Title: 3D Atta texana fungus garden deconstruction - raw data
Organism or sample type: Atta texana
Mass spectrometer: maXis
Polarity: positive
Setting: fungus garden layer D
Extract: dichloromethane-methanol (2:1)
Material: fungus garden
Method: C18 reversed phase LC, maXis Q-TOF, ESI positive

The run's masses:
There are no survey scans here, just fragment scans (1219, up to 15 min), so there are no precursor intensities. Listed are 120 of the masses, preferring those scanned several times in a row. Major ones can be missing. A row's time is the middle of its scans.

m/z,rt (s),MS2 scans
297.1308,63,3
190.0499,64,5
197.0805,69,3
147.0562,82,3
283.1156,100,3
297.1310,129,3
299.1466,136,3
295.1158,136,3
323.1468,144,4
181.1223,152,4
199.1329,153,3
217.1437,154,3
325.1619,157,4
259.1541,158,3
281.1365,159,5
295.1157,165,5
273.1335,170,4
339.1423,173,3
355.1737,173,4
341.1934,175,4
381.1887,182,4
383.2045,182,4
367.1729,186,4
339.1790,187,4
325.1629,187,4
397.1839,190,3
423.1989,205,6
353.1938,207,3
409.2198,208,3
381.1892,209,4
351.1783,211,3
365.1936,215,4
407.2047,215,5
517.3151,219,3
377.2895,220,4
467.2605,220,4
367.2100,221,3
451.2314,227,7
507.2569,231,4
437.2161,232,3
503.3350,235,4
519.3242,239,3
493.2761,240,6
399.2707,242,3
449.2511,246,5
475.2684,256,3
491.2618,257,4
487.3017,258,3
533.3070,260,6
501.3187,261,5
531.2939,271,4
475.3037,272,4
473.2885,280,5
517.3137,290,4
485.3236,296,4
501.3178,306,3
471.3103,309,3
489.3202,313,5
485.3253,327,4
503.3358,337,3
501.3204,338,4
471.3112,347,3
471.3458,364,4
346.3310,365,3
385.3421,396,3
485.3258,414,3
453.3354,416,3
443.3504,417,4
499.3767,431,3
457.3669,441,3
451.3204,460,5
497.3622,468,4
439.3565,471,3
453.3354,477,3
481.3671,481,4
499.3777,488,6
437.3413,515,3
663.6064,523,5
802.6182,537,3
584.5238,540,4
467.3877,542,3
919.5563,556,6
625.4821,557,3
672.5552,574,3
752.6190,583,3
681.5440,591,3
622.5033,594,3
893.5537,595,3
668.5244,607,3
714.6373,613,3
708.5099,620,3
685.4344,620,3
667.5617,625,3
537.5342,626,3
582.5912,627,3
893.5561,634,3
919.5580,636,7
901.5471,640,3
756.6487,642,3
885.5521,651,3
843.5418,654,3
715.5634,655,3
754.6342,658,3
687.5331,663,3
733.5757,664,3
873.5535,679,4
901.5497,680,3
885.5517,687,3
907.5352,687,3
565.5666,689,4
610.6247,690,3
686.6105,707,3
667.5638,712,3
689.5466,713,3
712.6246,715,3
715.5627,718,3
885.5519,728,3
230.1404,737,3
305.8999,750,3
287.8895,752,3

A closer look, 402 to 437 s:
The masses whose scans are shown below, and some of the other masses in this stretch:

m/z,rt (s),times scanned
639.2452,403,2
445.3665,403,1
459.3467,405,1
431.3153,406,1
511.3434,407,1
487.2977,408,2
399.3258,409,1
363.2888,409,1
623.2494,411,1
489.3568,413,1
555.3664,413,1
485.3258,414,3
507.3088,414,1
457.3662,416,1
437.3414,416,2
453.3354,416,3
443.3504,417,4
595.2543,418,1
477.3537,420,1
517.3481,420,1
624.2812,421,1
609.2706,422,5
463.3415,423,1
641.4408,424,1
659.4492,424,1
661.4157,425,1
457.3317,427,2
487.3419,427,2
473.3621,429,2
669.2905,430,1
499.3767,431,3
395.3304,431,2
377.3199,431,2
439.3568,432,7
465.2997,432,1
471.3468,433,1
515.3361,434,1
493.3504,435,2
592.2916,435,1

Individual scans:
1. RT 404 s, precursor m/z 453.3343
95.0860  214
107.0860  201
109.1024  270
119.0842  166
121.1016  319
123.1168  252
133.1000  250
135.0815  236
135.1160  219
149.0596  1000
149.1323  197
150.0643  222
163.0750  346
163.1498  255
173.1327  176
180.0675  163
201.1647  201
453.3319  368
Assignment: Tentative composition C30H45O3+.
Fragment ions:
95.0860 C7H11+
107.0860 C8H11+
123.1168 C9H15+
149.0596 C9H9O2+
149.1323 C11H17+
163.0750 C10H11O2+
173.1327 C13H17+
453.3319 C30H45O3+ precursor

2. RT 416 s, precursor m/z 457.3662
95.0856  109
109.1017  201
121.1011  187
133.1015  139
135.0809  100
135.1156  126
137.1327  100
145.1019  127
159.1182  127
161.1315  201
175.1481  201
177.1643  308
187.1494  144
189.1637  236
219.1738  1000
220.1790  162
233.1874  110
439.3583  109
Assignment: Composition C30H49O3+; not identified further. A better scan would help confirm this.
Fragment ions:
95.0856 C7H11+
109.1017 C8H13+
135.0809 C9H11O+
137.1327 C10H17+
161.1315 C12H17+
175.1481 C13H19+
177.1643 C13H21+
189.1637 C14H21+
219.1738 C15H23O+
439.3583 C30H47O2+ (loss of H2O)

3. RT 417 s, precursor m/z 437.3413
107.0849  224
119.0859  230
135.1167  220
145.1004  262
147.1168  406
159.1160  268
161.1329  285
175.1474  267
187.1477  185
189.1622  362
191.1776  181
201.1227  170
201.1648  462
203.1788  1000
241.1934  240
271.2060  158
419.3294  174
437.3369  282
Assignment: Composition C30H45O2+; not identified further.
Fragment ions:
107.0849 C8H11+
119.0859 C9H11+
159.1160 C12H15+
161.1329 C12H17+
175.1474 C13H19+
187.1477 C14H19+
203.1788 C15H23+
271.2060 C19H27O+ (loss of C11H18O)
419.3294 C30H43O+ (loss of H2O)
437.3369 C30H45O2+ precursor

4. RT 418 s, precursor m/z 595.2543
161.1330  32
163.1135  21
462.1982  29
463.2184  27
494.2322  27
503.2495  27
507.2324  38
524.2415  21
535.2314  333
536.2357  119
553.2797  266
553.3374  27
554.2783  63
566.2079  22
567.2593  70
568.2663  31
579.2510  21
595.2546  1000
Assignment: Losses from the precursor: CO to 567.2593, C2H4O2 to 535.2314. Fragments with one fitting formula: 161.1330 C12H17+. Formula: undetermined. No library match.

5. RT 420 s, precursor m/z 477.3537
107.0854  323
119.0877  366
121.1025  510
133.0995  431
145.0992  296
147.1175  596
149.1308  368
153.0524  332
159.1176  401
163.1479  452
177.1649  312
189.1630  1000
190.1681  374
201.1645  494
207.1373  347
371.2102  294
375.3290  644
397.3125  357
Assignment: Fragments with one fitting formula: 163.1479 C12H19+, 107.0854 C8H11+. Formula: undetermined. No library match.

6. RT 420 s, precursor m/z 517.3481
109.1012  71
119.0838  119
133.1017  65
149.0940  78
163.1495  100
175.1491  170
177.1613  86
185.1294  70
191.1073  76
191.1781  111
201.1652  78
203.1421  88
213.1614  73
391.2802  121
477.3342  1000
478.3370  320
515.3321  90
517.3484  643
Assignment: Fragments with one fitting formula: 109.1012 C8H13+. Formula: undetermined. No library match.

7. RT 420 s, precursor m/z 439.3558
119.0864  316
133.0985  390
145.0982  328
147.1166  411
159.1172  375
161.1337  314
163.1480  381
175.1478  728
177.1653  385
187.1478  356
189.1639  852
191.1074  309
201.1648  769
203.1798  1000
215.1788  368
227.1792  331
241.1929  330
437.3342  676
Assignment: Composition C30H47O2+; not identified further.

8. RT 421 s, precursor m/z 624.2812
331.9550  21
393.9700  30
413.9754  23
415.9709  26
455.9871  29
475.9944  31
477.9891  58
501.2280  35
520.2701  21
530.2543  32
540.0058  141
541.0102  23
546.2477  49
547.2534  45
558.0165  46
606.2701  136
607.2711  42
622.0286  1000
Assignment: Tentative composition C35H38N5O6+. Another ion of the same compound would help confirm this. Some main peaks are unassigned, so the spectrum may be mixed.

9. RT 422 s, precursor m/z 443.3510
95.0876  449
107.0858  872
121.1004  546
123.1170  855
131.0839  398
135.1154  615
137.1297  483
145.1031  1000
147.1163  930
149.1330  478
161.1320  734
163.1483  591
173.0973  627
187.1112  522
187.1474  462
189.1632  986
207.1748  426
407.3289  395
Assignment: Tentative composition C29H47O3+. A better scan would help confirm this.
Fragment ions:
107.0858 C8H11+
123.1170 C9H15+
149.1330 C11H17+
161.1320 C12H17+
163.1483 C12H19+
187.1112 C13H15O+
187.1474 C14H19+
189.1632 C14H21+
207.1748 C14H23O+
407.3289 C29H43O+ (loss of 2 H2O)

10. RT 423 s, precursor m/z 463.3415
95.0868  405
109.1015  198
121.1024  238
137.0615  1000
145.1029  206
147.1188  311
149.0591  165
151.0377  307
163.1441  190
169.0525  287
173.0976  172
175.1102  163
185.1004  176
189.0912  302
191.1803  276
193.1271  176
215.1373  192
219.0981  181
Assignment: Tentative composition C28H47O5+.

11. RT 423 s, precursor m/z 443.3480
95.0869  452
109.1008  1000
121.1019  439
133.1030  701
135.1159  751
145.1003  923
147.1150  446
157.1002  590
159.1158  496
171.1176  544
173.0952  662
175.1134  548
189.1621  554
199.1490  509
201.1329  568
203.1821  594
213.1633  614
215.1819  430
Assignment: Tentative composition C27H48NaO3+.
Fragment ions:
109.1008 C8H13+
157.1002 C12H13+
159.1158 C12H15+
171.1176 C13H15+
173.0952 C12H13O+
213.1633 C16H21+

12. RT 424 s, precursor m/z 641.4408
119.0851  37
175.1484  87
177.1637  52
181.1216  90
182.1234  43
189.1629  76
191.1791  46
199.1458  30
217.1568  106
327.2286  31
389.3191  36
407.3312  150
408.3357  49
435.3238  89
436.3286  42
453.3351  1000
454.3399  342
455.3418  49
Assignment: Ion C39H61O7+, likely [M+H]+ of C39H60O7; structure open. Likely class: Prenol lipids.
Fragment ions:
175.1484 C13H19+
177.1637 C13H21+
181.1216 C11H17O2+
189.1629 C14H21+
191.1791 C14H23+
407.3312 C29H43O+
435.3238 C30H43O2+
453.3351 C30H45O3+ (loss of C9H16O4)

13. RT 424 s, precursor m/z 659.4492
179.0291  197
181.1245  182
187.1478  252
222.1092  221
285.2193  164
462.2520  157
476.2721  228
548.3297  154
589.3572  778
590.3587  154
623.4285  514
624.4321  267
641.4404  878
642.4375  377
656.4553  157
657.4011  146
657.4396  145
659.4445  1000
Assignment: Losses from the precursor: H2O to 641.4404, 2 H2O to 623.4285. Formula: undetermined. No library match.

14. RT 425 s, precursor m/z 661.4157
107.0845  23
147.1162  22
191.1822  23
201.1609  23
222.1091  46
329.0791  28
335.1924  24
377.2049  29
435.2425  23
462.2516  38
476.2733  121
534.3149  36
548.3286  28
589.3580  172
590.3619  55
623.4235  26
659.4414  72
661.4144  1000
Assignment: Formula: undetermined. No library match.

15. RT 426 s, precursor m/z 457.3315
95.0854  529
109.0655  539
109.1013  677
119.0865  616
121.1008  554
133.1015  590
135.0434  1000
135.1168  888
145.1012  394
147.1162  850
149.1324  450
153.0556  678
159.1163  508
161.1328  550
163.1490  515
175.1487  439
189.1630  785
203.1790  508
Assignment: Tentative composition C29H45O4+.
Fragment ions:
95.0854 C7H11+
109.0655 C7H9O+
109.1013 C8H13+
135.0434 C8H7O2+
149.1324 C11H17+
159.1163 C12H15+
161.1328 C12H17+
163.1490 C12H19+
175.1487 C13H19+
189.1630 C14H21+
203.1790 C15H23+

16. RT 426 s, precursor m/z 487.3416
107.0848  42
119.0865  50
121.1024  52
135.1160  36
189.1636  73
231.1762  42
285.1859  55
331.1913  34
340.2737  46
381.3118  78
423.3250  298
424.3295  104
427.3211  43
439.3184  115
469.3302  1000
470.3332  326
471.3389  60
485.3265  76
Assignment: Ion C30H47O5+, likely [M+H]+ of C30H46O5; structure open.
Fragment ions:
107.0848 C8H11+
189.1636 C14H21+
285.1859 C19H25O2+
423.3250 C29H43O2+ (loss of CH2O2 + H2O)
427.3211 C28H43O3+ (loss of C2H4O2)
439.3184 C29H43O3+ (loss of CH4O2)
469.3302 C30H45O4+ (loss of H2O)

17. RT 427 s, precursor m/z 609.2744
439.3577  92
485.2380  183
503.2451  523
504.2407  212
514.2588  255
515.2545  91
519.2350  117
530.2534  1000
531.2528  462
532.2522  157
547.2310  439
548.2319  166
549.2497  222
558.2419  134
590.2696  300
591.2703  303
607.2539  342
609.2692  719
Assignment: Formula: undetermined. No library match.

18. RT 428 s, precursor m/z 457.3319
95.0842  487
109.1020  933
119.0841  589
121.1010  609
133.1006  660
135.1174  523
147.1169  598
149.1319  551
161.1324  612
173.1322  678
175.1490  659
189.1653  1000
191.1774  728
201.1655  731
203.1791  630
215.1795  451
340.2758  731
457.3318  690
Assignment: Tentative composition C29H45O4+.
Fragment ions:
109.1020 C8H13+
149.1319 C11H17+
161.1324 C12H17+
173.1322 C13H17+
175.1490 C13H19+
203.1791 C15H23+
215.1795 C16H23+
340.2758 C24H36O+•
457.3318 C29H45O4+ precursor

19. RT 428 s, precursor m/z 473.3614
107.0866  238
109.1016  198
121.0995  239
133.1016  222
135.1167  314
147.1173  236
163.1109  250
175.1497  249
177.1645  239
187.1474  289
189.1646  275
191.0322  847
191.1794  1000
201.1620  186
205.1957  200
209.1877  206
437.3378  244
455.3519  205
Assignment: Composition C30H49O4+; not identified further.
Fragment ions:
109.1016 C8H13+
163.1109 C11H15O+
177.1645 C13H21+
187.1474 C14H19+
189.1646 C14H21+
191.1794 C14H23+
205.1957 C15H25+
455.3519 C30H47O3+ (loss of H2O)

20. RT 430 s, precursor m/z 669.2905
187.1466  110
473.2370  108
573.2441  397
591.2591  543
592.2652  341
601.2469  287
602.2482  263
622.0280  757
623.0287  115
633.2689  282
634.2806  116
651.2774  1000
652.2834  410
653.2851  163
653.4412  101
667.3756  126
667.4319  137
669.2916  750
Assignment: Tentative composition C37H41N4O8+. A better scan would help confirm this.
Fragment ions:
473.2370 C24H33N4O6+ (loss of C13H8O2)
573.2441 C32H35N3O7+•
591.2591 C35H35N4O5+ (loss of C2H6O3)
592.2652 C32H38N3O8+ (loss of C5H3N)
601.2469 C36H33N4O5+
602.2482 C33H36N3O8+ (loss of C4H5N)
633.2689 C37H37N4O6+ (loss of 2 H2O)
634.2806 C37H38N4O6+•
651.2774 C37H39N4O7+ (loss of H2O)
669.2916 C37H41N4O8+ precursor

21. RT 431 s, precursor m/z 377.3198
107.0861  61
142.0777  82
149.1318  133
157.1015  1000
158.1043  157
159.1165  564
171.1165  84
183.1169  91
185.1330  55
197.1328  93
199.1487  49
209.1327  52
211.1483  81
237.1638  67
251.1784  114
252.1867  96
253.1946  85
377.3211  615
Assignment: Tentative composition C28H41+.
Fragment ions:
107.0861 C8H11+
149.1318 C11H17+
157.1015 C12H13+
159.1165 C12H15+
171.1165 C13H15+
183.1169 C14H15+ (loss of C14H26)
185.1330 C14H17+ (loss of C14H24)
197.1328 C15H17+ (loss of C13H24)
199.1487 C15H19+ (loss of C13H22)
209.1327 C16H17+ (loss of C12H24)
211.1483 C16H19+ (loss of C12H22)
237.1638 C18H21+ (loss of C10H20)
251.1784 C19H23+ (loss of C9H18)
253.1946 C19H25+ (loss of C9H16)
377.3211 C28H41+ precursor

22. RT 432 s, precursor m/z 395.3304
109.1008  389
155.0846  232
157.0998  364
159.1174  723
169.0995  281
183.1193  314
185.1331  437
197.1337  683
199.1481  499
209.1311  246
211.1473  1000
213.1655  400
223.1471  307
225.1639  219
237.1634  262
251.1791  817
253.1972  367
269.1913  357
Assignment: Composition C28H43O+; not identified further. Likely class: Steroids and steroid derivatives.
Chance of each structure:
Cerevisterol, CC(C)C(C)C=CC(C)C1CCC2C3=CC(O)C4(O)CC(O)CCC4(C)C3CCC21C as [M+H-2H2O]+: 0.16
ergosta-5,7,22,24(28)-tetraen-3beta-ol, C=C(C=CC(C)C1CCC2C3=CC=C4CC(O)CCC4(C)C3CCC21C)C(C)C as [M+H]+: 0.14
2beta,3beta,12alpha-trihydroxyergosta-7,22-diene, CC(C)C(C)C=CC(C)C1CCC2C3=CCC4CC(O)C(O)CC4(C)C3CC(O)C21C as [M+H-2H2O]+: 0.06
something else: 0.64
Fragment ions:
109.1008 C8H13+
155.0846 C12H11+
159.1174 C12H15+
185.1331 C14H17+
199.1481 C15H19+ (loss of C13H24O)
211.1473 C16H19+ (loss of C12H24O)
223.1471 C17H19+ (loss of C11H24O)
225.1639 C17H21+ (loss of C11H22O)
237.1634 C18H21+ (loss of C10H22O)
251.1791 C19H23+ (loss of C9H20O)

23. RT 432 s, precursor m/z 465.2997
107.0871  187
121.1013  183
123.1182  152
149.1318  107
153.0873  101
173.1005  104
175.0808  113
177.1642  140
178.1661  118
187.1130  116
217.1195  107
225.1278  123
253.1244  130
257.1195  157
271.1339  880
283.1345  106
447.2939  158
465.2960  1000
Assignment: Fragments with one fitting formula: 149.1318 C11H17+. Formula: undetermined. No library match.

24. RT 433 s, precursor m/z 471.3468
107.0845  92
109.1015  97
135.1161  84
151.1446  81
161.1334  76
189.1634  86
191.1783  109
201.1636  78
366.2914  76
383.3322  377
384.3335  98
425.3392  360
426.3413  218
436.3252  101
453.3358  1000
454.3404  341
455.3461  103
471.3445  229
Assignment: Ion C30H47O4+, likely [M+H]+ of C30H46O4; structure open.
Fragment ions:
107.0845 C8H11+
109.1015 C8H13+
189.1634 C14H21+
191.1783 C14H23+
201.1636 C15H21+
383.3322 C27H43O+ (loss of C3H4O3)
425.3392 C29H45O2+ (loss of CH2O2)
453.3358 C30H45O3+ (loss of H2O)
471.3445 C30H47O4+ precursor

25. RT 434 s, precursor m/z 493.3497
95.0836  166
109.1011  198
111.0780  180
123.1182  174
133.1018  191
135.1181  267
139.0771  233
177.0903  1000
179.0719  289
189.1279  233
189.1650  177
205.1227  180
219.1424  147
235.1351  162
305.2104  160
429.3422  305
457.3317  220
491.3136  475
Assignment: Tentative composition C29H49O6+. A better scan would help confirm this.

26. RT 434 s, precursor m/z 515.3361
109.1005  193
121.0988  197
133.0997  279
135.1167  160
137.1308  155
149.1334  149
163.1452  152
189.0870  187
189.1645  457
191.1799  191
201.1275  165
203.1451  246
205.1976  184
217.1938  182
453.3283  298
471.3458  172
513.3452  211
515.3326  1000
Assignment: Losses from the precursor: CO2 to 471.3458. Fragments with one fitting formula: 109.1005 C8H13+. Formula: undetermined. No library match.

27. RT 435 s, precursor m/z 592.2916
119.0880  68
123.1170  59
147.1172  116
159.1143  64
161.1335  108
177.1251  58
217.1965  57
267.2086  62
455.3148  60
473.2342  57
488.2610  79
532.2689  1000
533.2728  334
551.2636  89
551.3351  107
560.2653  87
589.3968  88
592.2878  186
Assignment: Tentative composition C35H38N5O4+. A better scan would help confirm this.
Fragment ions:
123.1170 C9H15+
473.2342 C31H29N4O+ (loss of C4H9NO3)
532.2689 C33H34N5O2+ (loss of C2H4O2)
551.2636 C33H35N4O4+ (loss of C2H3N)
560.2653 C34H34N5O3+ (loss of CH4O)
592.2878 C35H38N5O4+ precursor

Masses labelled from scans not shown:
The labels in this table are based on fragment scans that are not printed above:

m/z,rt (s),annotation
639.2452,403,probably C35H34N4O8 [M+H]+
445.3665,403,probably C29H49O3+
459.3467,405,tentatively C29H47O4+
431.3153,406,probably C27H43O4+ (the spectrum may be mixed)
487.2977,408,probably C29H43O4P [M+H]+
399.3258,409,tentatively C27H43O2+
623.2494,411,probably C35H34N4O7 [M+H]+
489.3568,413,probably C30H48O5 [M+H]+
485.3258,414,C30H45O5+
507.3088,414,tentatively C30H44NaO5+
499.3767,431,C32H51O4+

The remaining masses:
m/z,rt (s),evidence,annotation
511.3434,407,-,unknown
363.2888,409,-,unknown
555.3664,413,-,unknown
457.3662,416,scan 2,probably C30H49O3+
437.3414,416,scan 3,C30H45O2+
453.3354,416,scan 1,tentatively C30H45O3+
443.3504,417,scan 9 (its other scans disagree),tentatively C29H47O3+
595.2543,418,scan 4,unknown
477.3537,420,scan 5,unknown
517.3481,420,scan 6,unknown
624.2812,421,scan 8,tentatively C35H38N5O6+ (the spectrum may be mixed)
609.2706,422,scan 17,unknown
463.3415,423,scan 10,tentatively C28H47O5+
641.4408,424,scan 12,probably C39H60O7 [M+H]+
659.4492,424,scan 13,unknown
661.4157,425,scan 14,unknown
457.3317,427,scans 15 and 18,tentatively C29H45O4+
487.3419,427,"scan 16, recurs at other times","probably C30H46O5 [M+H]+ (perhaps background, or a peak's tail)"
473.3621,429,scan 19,C30H49O4+
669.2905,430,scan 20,tentatively C37H41N4O8+
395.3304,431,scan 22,C28H43O+
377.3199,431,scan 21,tentatively C28H41+
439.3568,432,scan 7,probably C30H47O2+
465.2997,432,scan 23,unknown
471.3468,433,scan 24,probably C30H46O4 [M+H]+
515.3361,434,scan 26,unknown
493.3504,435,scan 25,tentatively C29H49O6+
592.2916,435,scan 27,tentatively C35H38N5O4+